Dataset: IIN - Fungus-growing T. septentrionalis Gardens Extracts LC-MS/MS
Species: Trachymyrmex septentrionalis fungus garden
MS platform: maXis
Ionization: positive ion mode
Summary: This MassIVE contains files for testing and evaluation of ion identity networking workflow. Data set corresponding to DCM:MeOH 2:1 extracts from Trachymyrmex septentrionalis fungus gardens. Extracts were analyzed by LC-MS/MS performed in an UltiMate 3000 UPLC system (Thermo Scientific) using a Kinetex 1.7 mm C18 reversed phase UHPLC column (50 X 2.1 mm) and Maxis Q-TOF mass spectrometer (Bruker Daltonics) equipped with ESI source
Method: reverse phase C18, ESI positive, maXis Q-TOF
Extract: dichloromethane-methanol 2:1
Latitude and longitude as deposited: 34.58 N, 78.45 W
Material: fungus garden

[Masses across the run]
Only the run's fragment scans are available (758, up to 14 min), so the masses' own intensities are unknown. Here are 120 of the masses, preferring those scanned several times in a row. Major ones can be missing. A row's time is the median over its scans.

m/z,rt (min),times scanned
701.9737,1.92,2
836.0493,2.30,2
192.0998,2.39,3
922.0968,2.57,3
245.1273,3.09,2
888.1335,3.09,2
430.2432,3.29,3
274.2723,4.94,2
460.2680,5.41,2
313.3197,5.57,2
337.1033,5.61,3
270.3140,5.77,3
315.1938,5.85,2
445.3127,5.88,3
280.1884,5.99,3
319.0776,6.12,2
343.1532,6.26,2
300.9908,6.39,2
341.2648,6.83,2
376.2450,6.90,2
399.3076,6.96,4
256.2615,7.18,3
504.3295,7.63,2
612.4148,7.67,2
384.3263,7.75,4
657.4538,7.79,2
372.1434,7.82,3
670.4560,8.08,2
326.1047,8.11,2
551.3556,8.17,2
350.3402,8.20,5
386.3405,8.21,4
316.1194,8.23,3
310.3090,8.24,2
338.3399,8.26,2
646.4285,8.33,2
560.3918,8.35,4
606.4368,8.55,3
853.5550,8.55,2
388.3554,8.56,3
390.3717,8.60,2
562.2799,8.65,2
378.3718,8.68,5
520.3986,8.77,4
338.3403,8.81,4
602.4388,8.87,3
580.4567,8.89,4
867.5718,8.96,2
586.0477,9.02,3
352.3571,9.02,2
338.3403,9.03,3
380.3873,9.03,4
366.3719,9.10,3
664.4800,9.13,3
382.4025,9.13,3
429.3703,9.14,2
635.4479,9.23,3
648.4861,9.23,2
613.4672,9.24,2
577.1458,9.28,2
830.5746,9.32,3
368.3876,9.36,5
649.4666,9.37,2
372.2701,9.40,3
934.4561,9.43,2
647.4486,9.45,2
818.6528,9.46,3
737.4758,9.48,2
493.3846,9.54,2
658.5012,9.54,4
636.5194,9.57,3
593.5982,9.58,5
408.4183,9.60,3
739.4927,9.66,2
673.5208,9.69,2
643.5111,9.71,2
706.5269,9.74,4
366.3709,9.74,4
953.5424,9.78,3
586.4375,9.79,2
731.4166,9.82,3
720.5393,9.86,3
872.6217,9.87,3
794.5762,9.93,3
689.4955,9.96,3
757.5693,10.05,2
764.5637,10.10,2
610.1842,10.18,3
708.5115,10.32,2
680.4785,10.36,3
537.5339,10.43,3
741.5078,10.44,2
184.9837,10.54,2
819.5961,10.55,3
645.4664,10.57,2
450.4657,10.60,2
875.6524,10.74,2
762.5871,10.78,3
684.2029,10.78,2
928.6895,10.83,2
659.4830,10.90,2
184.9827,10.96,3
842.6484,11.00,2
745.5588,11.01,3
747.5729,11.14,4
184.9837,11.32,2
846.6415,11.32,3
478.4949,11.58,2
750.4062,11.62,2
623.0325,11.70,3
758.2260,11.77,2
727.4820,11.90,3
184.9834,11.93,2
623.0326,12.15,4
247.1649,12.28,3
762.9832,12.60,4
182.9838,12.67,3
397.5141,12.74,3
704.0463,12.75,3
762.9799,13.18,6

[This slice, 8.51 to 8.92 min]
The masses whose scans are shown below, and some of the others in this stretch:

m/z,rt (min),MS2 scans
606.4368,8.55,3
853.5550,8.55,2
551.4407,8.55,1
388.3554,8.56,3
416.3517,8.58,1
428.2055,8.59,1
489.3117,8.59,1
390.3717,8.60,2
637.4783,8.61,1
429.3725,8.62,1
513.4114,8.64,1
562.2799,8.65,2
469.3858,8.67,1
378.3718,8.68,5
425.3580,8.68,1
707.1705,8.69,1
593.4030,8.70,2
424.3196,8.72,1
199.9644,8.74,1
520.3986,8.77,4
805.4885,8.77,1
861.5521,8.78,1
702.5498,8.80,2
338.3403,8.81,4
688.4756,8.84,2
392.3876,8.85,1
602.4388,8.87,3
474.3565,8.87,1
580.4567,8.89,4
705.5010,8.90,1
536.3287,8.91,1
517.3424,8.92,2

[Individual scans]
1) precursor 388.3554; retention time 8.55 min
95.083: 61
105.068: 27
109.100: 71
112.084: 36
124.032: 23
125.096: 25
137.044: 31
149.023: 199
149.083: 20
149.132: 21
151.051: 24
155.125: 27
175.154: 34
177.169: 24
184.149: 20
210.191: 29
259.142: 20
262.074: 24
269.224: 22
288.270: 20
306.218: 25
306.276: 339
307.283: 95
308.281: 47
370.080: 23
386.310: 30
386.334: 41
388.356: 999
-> Best ion formula, uncertain: C26H46NO+. A better scan would help confirm this.

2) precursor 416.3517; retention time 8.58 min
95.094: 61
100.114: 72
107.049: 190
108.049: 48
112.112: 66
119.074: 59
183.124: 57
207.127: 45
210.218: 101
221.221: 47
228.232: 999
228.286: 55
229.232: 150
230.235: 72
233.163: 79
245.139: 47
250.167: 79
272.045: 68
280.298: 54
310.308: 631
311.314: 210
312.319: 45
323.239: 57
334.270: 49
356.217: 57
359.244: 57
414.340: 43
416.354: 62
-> Likely formula C27H45NO2 ([M+H]+, ion C27H46NO2+). Estimated probability 0.76.

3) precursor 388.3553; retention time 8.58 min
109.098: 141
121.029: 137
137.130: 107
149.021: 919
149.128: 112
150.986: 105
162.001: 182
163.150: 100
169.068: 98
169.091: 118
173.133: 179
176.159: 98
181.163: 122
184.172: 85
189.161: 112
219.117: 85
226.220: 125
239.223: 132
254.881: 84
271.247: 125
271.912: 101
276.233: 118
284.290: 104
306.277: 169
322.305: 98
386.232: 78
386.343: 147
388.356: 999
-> Best ion formula, uncertain: C26H46NO+. A better scan would help confirm this. Some main peaks are unassigned, so the spectrum may be mixed.

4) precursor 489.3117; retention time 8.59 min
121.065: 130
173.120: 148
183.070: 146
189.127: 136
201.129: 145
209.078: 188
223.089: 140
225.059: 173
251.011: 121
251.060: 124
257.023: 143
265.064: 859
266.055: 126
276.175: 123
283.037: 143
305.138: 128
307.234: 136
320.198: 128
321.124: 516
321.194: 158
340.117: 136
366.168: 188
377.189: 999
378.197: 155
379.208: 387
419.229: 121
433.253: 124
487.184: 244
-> The ion is C29H46O4P+. A better scan would help confirm this.

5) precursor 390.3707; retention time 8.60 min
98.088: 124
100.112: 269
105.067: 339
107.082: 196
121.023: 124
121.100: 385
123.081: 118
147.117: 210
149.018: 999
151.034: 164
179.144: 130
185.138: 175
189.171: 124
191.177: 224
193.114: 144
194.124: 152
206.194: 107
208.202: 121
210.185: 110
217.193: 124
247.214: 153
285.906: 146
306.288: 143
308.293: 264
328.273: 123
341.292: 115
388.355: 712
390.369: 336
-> Low-mass fragments fit 147.117 C11H15+, 100.112 C6H14N+.

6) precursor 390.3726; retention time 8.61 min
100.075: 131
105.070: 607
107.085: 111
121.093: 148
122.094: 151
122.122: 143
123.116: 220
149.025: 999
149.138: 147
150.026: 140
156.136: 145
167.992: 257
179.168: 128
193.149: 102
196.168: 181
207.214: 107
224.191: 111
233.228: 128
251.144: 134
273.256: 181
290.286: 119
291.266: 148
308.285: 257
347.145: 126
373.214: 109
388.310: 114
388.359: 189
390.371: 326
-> Fragment formulas: 291.266 C20H35O+, 273.256 C20H33+, 196.168 C12H22NO+, 123.116 C9H15+, 105.070 C8H9+, 100.075 C5H10NO+. Best ion formula, uncertain: C26H48NO+.

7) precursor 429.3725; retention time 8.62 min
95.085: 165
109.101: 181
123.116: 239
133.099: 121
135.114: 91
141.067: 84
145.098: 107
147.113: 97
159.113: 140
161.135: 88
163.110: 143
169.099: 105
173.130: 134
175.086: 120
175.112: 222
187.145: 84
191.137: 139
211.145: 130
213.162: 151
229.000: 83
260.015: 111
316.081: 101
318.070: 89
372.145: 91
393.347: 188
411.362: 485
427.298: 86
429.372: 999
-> Neutral losses: H2O to 411.362. The ion is C29H49O2+.

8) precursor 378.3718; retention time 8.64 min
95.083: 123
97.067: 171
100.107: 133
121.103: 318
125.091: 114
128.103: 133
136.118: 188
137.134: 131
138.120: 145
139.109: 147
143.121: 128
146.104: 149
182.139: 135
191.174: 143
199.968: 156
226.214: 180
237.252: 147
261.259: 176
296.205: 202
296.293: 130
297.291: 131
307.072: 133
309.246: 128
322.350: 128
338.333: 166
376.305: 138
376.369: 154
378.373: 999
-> Best ion formula, uncertain: C25H48NO+. A better scan would help confirm this. Some main peaks are unassigned, so the spectrum may be mixed.

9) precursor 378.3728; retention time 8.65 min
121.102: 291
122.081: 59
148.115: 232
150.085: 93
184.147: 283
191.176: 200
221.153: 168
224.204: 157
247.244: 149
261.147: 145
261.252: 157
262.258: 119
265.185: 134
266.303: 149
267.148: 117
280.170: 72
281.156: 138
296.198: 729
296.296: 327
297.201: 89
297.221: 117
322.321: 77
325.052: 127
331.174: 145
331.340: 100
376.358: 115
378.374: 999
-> Best ion formula, uncertain: C25H48NO+. A better scan would help confirm this.

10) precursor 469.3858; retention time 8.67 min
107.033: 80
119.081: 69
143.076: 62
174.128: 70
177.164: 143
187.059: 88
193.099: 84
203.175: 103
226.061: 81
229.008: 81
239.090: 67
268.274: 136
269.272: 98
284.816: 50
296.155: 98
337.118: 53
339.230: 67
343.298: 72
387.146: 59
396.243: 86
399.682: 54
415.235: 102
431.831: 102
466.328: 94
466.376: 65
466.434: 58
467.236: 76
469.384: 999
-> Low-mass fragments fit 174.128 C12H16N+, 107.033 C3H7O4+.

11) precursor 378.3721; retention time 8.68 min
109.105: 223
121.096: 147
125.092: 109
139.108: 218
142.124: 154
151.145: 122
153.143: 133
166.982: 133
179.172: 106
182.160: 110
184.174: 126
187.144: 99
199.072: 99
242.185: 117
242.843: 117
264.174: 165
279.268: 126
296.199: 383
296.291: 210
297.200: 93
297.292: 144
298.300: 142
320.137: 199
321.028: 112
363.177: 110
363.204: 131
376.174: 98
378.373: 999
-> Best ion formula, uncertain: C25H48NO+. A better scan would help confirm this. Some main peaks are unassigned, so the spectrum may be mixed.

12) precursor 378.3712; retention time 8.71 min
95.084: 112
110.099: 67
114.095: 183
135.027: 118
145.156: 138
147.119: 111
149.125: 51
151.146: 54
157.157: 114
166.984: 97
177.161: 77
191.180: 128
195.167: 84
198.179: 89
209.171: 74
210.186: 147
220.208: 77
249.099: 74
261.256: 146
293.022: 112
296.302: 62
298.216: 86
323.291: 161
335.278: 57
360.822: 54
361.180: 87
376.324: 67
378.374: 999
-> Best ion formula, uncertain: C25H48NO+. A better scan would help confirm this.

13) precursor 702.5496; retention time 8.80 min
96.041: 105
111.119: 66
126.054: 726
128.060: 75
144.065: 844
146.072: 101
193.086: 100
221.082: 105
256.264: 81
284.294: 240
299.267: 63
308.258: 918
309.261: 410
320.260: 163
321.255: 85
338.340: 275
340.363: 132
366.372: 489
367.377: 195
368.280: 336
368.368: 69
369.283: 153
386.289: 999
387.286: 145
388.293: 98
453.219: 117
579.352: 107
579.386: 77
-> Best ion formula, uncertain: C39H76NO9+. Estimated probability 0.58.

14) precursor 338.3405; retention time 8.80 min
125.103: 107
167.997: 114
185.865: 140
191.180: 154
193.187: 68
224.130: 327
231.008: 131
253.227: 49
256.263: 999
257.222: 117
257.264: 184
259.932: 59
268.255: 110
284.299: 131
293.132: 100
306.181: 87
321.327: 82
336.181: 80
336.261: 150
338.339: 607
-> The ion is C22H44NO+. A better scan would help confirm this.

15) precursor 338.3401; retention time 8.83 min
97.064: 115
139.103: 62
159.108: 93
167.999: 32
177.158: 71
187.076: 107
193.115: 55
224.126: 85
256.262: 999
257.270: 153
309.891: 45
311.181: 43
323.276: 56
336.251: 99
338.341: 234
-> [M+H]+ of C22H43NO; a weak lead is N-cyclohexylhexadecanamide, CCCCCCCCCCCCCCCC(=O)NC1CCCCC1 or something close to it. A better scan would help confirm this. Estimated probability 0.67.

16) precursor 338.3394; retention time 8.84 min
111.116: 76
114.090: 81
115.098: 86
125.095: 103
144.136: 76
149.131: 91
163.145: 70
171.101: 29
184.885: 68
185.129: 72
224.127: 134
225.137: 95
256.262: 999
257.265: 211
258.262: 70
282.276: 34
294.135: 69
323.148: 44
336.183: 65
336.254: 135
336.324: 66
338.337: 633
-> Low-mass fragments fit 111.116 C8H15+. Tentative formulas, best first: C22H44NO+ 0.18.

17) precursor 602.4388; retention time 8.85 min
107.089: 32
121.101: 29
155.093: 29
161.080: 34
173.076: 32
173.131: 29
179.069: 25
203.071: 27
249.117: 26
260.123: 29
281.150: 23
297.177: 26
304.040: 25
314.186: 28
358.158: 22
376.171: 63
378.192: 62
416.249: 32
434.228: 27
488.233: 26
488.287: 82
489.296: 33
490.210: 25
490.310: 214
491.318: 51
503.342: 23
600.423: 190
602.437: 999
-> Best ion formula, uncertain: C34H61NNaO6+. A better scan would help confirm this.

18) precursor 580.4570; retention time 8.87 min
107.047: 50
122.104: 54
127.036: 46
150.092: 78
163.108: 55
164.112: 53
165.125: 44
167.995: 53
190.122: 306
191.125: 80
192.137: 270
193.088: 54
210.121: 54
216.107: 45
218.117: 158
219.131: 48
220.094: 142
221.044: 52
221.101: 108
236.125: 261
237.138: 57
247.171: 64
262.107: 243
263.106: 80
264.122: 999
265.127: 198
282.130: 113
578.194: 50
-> Best ion formula, uncertain: C34H62NO6+. This ion alone may not settle the call. Estimated probability 0.70.

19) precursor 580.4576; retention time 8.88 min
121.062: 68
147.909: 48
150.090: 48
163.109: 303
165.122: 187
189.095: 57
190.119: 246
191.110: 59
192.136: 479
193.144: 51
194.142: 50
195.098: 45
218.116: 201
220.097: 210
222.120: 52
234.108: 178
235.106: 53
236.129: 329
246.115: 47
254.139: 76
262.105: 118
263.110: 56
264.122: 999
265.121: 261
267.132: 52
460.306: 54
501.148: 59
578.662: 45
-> Best ion formula, uncertain: C34H62NO6+. This ion alone may not settle the call. Estimated probability 0.68.

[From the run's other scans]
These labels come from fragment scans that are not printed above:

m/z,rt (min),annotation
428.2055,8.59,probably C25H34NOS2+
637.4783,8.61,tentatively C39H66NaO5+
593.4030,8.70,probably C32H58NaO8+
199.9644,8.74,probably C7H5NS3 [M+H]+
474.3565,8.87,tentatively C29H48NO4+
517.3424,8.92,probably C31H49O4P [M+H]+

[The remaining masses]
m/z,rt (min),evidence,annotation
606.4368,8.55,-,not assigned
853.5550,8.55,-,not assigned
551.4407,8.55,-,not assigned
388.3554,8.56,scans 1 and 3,tentatively C26H46NO+
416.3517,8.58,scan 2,probably C27H45NO2 [M+H]+
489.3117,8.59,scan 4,probably C29H46O4P+
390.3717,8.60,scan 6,tentatively C26H48NO+
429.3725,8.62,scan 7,probably C29H49O2+
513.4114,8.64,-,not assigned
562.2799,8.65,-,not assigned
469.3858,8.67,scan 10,not assigned
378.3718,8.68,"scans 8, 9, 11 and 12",tentatively C25H48NO+ (the spectrum may be mixed)
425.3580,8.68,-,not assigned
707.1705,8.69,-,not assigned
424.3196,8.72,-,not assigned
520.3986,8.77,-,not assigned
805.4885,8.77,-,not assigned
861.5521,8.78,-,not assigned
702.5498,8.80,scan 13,tentatively C39H76NO9+
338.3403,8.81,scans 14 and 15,"tentatively N-cyclohexylhexadecanamide or an isomer, C22H43NO [M+H]+, usually a lab contaminant"
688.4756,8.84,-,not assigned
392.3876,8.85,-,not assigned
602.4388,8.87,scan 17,tentatively C34H61NNaO6+
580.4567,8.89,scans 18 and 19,tentatively C34H62NO6+
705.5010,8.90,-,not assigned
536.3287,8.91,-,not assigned